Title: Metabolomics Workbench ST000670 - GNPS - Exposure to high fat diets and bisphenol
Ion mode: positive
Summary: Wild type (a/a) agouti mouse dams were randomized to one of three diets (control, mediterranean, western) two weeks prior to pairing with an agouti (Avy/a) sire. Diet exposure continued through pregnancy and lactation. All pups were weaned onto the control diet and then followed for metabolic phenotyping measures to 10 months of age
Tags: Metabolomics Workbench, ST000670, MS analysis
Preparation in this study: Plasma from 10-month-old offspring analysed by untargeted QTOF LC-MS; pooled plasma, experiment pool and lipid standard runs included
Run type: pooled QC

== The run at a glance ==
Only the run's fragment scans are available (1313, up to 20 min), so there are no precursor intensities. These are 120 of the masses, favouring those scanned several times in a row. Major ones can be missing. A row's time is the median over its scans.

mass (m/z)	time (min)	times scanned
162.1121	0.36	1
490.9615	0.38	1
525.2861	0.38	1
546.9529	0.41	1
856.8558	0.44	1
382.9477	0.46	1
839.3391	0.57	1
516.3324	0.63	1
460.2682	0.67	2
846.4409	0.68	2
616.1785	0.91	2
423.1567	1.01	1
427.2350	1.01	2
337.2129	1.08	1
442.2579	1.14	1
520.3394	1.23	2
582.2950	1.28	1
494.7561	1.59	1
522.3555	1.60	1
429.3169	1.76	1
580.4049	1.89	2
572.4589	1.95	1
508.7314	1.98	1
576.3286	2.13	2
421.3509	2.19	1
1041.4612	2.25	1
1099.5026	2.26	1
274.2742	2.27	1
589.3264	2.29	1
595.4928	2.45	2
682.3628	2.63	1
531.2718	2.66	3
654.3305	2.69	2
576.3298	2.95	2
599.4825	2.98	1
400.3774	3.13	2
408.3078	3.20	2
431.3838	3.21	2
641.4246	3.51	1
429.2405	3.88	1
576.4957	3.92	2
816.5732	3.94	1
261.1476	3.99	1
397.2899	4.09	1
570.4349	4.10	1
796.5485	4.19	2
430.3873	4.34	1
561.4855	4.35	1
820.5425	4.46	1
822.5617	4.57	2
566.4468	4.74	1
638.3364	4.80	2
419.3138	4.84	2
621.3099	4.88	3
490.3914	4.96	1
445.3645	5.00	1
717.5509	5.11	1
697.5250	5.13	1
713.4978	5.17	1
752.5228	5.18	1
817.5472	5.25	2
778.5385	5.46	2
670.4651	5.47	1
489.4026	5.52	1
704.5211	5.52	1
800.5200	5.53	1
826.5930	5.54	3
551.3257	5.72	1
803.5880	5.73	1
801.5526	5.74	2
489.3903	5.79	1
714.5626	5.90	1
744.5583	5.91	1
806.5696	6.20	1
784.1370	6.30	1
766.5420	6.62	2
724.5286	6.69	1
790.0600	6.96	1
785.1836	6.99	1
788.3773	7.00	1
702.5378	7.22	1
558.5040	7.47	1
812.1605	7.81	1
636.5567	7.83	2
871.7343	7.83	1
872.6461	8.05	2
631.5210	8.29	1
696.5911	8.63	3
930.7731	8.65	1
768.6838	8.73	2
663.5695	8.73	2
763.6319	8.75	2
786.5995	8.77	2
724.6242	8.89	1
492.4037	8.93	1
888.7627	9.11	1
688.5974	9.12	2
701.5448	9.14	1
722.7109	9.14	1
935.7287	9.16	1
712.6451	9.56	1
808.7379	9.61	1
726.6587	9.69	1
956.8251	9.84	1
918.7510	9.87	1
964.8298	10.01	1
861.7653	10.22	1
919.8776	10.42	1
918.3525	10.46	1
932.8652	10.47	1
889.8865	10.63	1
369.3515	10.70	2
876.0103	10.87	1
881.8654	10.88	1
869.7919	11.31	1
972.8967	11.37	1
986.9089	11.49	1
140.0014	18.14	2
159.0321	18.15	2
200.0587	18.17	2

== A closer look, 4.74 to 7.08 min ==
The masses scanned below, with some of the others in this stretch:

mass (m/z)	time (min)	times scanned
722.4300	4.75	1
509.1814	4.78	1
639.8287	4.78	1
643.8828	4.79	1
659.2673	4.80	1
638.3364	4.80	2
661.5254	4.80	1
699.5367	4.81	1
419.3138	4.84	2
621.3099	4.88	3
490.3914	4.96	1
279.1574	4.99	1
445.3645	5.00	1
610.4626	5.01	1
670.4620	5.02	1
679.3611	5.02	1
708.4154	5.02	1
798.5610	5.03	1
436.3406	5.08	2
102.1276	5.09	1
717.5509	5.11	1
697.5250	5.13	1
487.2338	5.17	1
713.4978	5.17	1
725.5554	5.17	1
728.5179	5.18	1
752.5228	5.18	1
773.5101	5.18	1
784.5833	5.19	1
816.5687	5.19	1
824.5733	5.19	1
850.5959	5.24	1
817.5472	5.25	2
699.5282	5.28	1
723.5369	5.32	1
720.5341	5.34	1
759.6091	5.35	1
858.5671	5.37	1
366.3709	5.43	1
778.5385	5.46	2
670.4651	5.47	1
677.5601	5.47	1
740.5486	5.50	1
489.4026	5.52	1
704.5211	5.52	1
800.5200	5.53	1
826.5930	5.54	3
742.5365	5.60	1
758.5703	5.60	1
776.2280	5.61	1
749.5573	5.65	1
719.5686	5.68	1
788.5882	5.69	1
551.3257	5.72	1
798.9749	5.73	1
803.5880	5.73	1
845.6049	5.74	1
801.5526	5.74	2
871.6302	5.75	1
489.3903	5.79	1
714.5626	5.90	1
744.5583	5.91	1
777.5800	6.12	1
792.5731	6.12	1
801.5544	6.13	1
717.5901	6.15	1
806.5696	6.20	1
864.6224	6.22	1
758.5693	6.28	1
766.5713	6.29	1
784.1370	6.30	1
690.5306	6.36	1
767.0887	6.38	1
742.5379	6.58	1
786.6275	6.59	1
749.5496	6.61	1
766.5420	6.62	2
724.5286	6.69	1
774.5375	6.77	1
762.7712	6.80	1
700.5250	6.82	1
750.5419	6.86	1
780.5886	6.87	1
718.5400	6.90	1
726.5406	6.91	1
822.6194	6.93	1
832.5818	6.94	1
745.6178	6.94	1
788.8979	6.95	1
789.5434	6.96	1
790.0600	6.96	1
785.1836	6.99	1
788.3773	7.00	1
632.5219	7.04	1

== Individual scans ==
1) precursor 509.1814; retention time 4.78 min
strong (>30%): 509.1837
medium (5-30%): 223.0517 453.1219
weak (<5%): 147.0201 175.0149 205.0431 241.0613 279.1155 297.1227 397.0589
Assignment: Likely metal adduct ion. (p = 0.66)

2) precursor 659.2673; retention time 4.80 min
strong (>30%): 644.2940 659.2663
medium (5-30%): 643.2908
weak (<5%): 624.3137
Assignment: Best ion formula, uncertain: C33H50KO7P2+. This ion alone may not settle the call. Some main peaks are unassigned, so the spectrum may be mixed.

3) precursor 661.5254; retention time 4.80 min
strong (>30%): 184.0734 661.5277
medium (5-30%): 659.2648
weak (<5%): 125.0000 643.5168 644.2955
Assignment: Level 3: SM 31:1;O2 | C36H73N2O6P | [M+H]+.
Peaks:
- 661.5277 precursor
- 184.0734 C5H15NO4P+

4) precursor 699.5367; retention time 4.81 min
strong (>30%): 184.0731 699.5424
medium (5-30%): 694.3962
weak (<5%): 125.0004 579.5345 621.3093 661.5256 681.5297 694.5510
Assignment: Ranked ion formulas (unconfirmed): C38H76NaO9+ 0.54. Top candidate: [M+Na]+ of C38H76O9. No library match.

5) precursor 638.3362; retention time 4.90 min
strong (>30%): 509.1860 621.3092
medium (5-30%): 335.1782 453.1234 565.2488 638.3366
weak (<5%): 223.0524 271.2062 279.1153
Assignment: Best ion formula, uncertain: C33H54NO7P2+. (p = 0.59).
Structure candidates for C33H50O7P2 [M+NH4]+, most likely first:
- CC(C)(C)c1ccc(OP2OCC3(CO2)COP(=O)(Oc2ccc(C(C)(C)C)cc2C(C)(C)C)OC3)c(C(C)(C)C)c1 (0.39)
- not listed (0.61)
Peaks:
- 638.3366 precursor
- 621.3092 C33H51O7P2+ loss of NH3
- 565.2488 C29H43O7P2+ loss of C4H11N
- 509.1860 C25H35O7P2+
- 453.1234 C21H27O7P2+

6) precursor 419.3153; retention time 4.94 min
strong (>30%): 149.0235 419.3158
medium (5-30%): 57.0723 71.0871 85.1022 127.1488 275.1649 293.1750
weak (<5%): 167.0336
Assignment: Ion formula C26H43O4+; adduct and structure open. (p = 0.99). Likely class: Benzene and substituted derivatives.
Peaks:
- 419.3158 precursor
- 293.1750 C17H25O4+
- 275.1649 C17H23O3+
- 167.0336 C8H7O4+
- 149.0235 C8H5O3+
- 127.1488 C9H19+
- 85.1022 C6H13+

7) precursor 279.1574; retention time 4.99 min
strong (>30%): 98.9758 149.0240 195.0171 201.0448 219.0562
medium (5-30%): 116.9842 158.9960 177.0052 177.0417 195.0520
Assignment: Ion C16H23O4+, likely [M+H]+ of C16H22O4; structure open. Some main peaks are unassigned, so the spectrum may be mixed.

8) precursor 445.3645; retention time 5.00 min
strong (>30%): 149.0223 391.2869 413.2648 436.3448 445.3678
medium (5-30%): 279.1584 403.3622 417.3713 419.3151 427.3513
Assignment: Best ion formula, uncertain: C29H49O3+. This scan alone may not settle the call. Some main peaks are unassigned, so the spectrum may be mixed.

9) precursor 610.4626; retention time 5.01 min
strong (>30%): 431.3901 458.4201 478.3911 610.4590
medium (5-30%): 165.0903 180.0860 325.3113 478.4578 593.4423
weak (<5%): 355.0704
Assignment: Best ion formula, uncertain: C35H64NO7+. (p = 0.80).
Peaks:
- 593.4423 C35H61O7+ loss of NH3
- 478.3911 C29H52NO4+
- 458.4201 C27H56NO4+
- 431.3901 C29H51O2+
- 325.3113 C21H41O2+
- 180.0860 C6H14NO5+
- 165.0903 C10H13O2+

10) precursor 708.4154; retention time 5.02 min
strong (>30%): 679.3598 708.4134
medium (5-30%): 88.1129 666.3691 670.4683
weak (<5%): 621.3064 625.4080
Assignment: Precursor loses C3H6 to 666.3691. Fragments with one fitting formula: 88.1129 C5H14N+. No formula scored well. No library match.

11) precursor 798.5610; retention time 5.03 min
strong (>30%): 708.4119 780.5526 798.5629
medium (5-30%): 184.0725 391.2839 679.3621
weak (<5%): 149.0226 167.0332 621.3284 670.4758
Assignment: Ion C44H81NO9P+, likely [M+H]+ of C44H80NO9P; structure open. (p = 0.86). Likely class: Glycerophospholipids.
Peaks:
- 798.5629 precursor
- 780.5526 C44H79NO8P+ loss of H2O
- 391.2839 C24H39O4+
- 184.0725 C5H15NO4P+
- 149.0226 C8H5O3+

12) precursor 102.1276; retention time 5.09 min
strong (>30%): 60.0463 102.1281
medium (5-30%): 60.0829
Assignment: Best ion formula, uncertain: C6H16N+.

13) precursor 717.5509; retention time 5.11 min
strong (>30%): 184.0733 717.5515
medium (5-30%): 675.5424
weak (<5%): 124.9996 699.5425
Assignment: Ion C39H78N2O7P+, likely [M+H]+ of C39H77N2O7P; structure open. (p = 0.78).
Peaks:
- 717.5515 precursor
- 675.5424 C37H76N2O6P+ loss of C2H2O
- 184.0733 C5H15NO4P+

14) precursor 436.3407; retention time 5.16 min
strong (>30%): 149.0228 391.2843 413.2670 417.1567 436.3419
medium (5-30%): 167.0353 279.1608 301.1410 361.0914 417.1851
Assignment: Ion C26H46NO4+, likely [M+NH4]+ of C26H42O4; structure open. (p = 0.88). Likely class: Benzene and substituted derivatives. This scan alone may not settle the call.
Peaks:
- 436.3419 precursor
- 391.2843 C24H39O4+ loss of C2H7N
- 279.1608 C16H23O4+
- 149.0228 C8H5O3+

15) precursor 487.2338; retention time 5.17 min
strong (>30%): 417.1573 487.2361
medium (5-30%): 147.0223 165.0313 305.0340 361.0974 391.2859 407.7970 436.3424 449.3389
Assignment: Ion C24H41O6P2+, likely [M+H]+ of C24H40O6P2; structure open. (p = 0.71).
Structure candidates for C24H40O6P2 [M+H]+, most likely first:
- CC(C)(C)COP1OCC2(CO1)COP(Oc1ccc(C(C)(C)C)cc1C(C)(C)C)OC2 (in silico) (0.20)
- not listed (0.80)
Peaks:
- 487.2361 precursor
- 417.1573 C19H31O6P2+ loss of C5H10
- 361.0974 C15H23O6P2+
- 305.0340 C11H15O6P2+

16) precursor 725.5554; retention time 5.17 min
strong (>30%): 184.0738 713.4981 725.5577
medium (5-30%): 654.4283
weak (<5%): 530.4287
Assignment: Best ion formula, uncertain: C41H78N2O6P+. This scan alone may not settle the call. Some main peaks are unassigned, so the spectrum may be mixed.

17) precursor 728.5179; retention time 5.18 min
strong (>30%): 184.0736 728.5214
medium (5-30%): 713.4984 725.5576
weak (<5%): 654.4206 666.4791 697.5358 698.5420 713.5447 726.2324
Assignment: Lipid: PC 32:3 (C40H74NO8P, [M+H]+). Only the total of carbons and double bonds is known.
Peaks:
- 728.5214 precursor
- 713.4984 C39H72NO8P+•
- 184.0736 C5H15NO4P+

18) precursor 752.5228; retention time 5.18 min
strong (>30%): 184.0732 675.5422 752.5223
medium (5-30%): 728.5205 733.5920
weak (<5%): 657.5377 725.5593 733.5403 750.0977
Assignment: Fragments are those of a phosphatidylcholine. Mass fits PC 34:5, C42H74NO8P, as [M+H]+.
Peaks:
- 752.5223 precursor
- 184.0732 C5H15NO4P+

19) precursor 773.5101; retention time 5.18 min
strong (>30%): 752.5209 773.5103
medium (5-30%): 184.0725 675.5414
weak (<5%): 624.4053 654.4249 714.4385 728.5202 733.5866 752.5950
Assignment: Best ion formula, uncertain: C45H74O8P+.

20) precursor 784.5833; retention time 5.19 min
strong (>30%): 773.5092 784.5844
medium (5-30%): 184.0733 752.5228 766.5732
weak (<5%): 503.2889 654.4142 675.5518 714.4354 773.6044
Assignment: Best ion formula, uncertain: C44H83NO8P+. Some main peaks are unassigned, so the spectrum may be mixed.

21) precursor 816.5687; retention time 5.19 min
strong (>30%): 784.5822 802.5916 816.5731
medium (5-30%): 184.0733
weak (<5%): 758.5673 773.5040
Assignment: Best ion formula, uncertain: C44H83NO10P+.

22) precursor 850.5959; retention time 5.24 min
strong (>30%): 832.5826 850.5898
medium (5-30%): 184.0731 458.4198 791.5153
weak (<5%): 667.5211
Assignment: Likely the lipid PC 40:6;O (C48H84NO9P, [M+H]+). (p = 0.81).
Peaks:
- 850.5898 precursor
- 832.5826 C48H83NO8P+ loss of H2O
- 667.5211 C43H72O3P+
- 458.4198 C27H56NO4+
- 184.0731 C5H15NO4P+

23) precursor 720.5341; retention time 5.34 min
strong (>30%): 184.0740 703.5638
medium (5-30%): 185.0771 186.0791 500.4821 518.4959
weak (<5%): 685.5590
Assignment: Best ion formula, uncertain: C42H75NO6P+. Some main peaks are unassigned, so the spectrum may be mixed.

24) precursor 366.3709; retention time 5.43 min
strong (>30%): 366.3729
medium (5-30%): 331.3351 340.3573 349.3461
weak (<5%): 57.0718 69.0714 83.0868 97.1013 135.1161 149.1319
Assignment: Ion formula C24H48NO+; adduct and structure open. (p = 1.00). Likely class: Fatty Acyls.
Peaks:
- 366.3729 precursor
- 349.3461 C24H45O+ loss of NH3
- 340.3573 C22H46NO+ loss of C2H2
- 331.3351 C24H43+ loss of H2O + NH3
- 149.1319 C11H17+
- 135.1161 C10H15+
- 97.1013 C7H13+

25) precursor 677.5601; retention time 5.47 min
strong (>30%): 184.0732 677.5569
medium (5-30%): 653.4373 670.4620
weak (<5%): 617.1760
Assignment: Fragments are those of a sphingomyelin. Mass fits SM 32:0;O2, C37H77N2O6P, as [M+H]+. Only the total of carbons and double bonds is known.
Peaks:
- 677.5569 precursor
- 184.0732 C5H15NO4P+

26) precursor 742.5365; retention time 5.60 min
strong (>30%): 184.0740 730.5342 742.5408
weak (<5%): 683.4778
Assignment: Best ion formula, uncertain: C41H77NO8P+. (p = 0.82). Likely class: Glycerophospholipids.
Peaks:
- 742.5408 precursor
- 184.0740 C5H15NO4P+

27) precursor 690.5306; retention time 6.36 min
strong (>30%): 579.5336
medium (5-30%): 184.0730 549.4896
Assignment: Ranked ion formulas (unconfirmed): C41H72NO7+ 0.21. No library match.

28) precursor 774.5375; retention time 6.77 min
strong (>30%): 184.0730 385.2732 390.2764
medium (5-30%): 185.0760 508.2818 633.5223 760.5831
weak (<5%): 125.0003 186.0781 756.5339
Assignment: Ion formula C45H77NO7P+; adduct and structure open. (p = 0.99). Likely class: Glycerophospholipids.
Peaks:
- 508.2818 C27H43NO6P+
- 390.2764 C20H41NO4P+
- 184.0730 C5H15NO4P+

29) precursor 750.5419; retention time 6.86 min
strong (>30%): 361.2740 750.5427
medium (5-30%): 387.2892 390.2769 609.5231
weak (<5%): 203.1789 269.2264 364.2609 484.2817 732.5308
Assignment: Ion C43H77NO7P+, likely [M+H]+ of C43H76NO7P; structure open. (p = 0.99). Likely class: Glycerophospholipids.
Peaks:
- 750.5427 precursor
- 732.5308 C43H75NO6P+ loss of H2O
- 484.2817 C25H43NO6P+
- 387.2892 C25H39O3+
- 364.2609 C18H39NO4P+
- 361.2740 C23H37O3+

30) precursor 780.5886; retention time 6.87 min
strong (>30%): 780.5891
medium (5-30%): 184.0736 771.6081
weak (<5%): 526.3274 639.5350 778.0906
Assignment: Best ion formula, uncertain: C45H83NO7P+. (p = 0.90). Likely class: Glycerophospholipids.
Peaks:
- 780.5891 precursor
- 184.0736 C5H15NO4P+

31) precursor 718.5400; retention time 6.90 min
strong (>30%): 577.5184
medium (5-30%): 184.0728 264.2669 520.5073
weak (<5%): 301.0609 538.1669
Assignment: Ion formula C39H77NO8P+; adduct and structure open. (p = 1.00). Likely class: Glycerophospholipids.
Peaks:
- 577.5184 C37H69O4+
- 520.5073 C34H66NO2+
- 184.0728 C5H15NO4P+

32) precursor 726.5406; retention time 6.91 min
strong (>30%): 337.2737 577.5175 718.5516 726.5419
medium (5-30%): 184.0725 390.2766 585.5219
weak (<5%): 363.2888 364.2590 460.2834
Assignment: Ion formula C41H77NO7P+; adduct and structure open. (p = 0.99). Likely class: Glycerophospholipids.
Peaks:
- 726.5419 precursor
- 585.5219 C39H69O3+
- 577.5175 C37H69O4+
- 460.2834 C23H43NO6P+
- 390.2766 C20H41NO4P+
- 364.2590 C18H39NO4P+
- 363.2888 C23H39O3+
- 337.2737 C21H37O3+
- 184.0725 C5H15NO4P+

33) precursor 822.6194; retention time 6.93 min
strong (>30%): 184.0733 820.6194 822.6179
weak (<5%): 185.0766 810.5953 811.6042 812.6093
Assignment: Best ion formula, uncertain: C44H89NO10P+.

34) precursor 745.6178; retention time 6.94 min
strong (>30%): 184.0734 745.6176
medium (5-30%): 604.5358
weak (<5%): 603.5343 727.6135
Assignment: Lipid: SM 37:1;O2 (C42H85N2O6P, [M+H]+).
Peaks:
- 745.6176 precursor
- 184.0734 C5H15NO4P+

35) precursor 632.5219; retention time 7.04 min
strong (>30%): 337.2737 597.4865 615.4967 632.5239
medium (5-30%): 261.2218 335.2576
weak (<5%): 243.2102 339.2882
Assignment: The fragments point to diacylglycerol: DG 18:2_18:3, C39H66O5, [M+NH4]+. Chain lengths come from the fragments; sn-positions and double-bond positions are open.
Peaks:
- 632.5239 precursor
- 615.4967 C39H67O5+ loss of NH3
- 597.4865 C39H65O4+ loss of H2O + NH3
- 337.2737 C21H37O3+
- 335.2576 C21H35O3+
- 261.2218 C18H29O+

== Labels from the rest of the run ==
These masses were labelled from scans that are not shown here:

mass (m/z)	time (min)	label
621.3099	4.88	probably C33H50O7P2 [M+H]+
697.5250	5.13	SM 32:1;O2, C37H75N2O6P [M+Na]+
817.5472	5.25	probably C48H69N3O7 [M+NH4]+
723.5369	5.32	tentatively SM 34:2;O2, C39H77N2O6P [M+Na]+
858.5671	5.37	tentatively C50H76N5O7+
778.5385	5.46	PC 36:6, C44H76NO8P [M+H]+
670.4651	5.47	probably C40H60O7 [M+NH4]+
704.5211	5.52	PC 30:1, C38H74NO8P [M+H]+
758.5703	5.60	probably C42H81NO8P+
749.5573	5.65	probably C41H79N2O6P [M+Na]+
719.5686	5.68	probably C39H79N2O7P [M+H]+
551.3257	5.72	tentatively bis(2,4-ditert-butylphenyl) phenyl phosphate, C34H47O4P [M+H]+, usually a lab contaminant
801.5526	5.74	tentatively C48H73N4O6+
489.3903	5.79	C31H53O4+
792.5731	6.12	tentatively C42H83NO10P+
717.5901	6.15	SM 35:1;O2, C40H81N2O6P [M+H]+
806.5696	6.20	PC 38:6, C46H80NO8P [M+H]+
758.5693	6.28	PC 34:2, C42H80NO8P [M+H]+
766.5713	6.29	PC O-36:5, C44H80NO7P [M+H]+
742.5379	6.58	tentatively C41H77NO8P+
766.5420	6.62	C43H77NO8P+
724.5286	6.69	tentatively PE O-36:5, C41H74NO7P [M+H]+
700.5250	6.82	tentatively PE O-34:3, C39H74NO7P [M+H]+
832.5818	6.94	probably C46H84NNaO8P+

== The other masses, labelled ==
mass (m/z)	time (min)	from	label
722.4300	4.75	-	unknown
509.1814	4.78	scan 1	probably a metal adduct ion
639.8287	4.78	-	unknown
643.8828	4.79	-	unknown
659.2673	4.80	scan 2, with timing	probably [M+K]+ of the molecule that gives 621.3099 (C33H50O7P2)
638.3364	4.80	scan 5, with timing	probably [M+NH4]+ of the molecule that gives 621.3099 (C33H50O7P2)
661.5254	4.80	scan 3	SM 31:1;O2, C36H73N2O6P [M+H]+
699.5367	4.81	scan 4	unknown
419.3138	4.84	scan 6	C26H43O4+
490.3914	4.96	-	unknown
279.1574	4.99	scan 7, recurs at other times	probably C16H22O4 [M+H]+ (the spectrum may be mixed) (perhaps background, or a peak's tail)
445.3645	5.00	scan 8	tentatively C29H49O3+ (the spectrum may be mixed)
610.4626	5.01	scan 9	tentatively C35H64NO7+
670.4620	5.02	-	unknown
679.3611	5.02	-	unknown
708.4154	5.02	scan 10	unknown
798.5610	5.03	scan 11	probably C44H80NO9P [M+H]+
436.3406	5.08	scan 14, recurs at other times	probably C26H42O4 [M+NH4]+ (perhaps background, or a peak's tail)
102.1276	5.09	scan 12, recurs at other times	tentatively C6H16N+ (perhaps background, or a peak's tail)
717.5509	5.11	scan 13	probably C39H77N2O7P [M+H]+
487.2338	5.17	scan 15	probably C24H40O6P2 [M+H]+
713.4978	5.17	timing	probably [M+K]+ of the molecule that gives 697.5250 (SM 32:1;O2)
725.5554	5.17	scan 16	tentatively C41H78N2O6P+ (the spectrum may be mixed)
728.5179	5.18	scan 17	PC 32:3, C40H74NO8P [M+H]+
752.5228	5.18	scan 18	PC 34:5, C42H74NO8P [M+H]+
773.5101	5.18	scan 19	tentatively C45H74O8P+
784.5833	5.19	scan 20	tentatively C44H83NO8P+ (the spectrum may be mixed)
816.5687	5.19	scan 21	tentatively C44H83NO10P+
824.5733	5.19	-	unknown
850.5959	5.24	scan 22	likely PC 40:6;O, C48H84NO9P [M+H]+
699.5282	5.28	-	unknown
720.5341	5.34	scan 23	tentatively C42H75NO6P+ (the spectrum may be mixed)
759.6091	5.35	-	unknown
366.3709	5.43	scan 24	C24H48NO+
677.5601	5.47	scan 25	SM 32:0;O2, C37H77N2O6P [M+H]+
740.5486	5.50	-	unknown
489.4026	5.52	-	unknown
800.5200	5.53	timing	probably [M+Na]+ of the molecule that gives 778.5385 (PC 36:6)
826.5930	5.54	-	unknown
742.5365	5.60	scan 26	tentatively C41H77NO8P+
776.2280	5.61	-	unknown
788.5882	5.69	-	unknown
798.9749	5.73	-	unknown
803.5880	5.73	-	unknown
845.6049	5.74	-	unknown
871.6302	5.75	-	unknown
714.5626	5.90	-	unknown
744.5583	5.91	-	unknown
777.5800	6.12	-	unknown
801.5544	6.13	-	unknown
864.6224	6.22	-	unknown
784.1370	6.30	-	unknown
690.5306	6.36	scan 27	unknown
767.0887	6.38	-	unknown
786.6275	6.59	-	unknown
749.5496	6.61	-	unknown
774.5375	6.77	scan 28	C45H77NO7P+
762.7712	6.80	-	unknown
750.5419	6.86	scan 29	probably C43H76NO7P [M+H]+
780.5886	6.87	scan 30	tentatively C45H83NO7P+
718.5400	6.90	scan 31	C39H77NO8P+
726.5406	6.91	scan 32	C41H77NO7P+
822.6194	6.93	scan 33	tentatively C44H89NO10P+
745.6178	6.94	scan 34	SM 37:1;O2, C42H85N2O6P [M+H]+
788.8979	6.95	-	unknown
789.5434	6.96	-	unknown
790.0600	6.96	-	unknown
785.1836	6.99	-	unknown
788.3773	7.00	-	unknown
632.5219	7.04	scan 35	DG 18:2_18:3, C39H66O5 [M+NH4]+

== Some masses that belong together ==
- At 4.88 min, 3 masses probably come from one molecule, C33H50O7P2: 621.3099 [M+H]+, 638.3364 [M+NH4]+ and 659.2673 [M+K]+.
- At 5.13 min, 2 masses probably come from one molecule, SM 32:1;O2 (C37H75N2O6P): 697.5250 [M+Na]+ and 713.4978 [M+K]+.
- At 5.46 min, 2 masses probably come from one molecule, PC 36:6 (C44H76NO8P): 778.5385 [M+H]+ and 800.5200 [M+Na]+.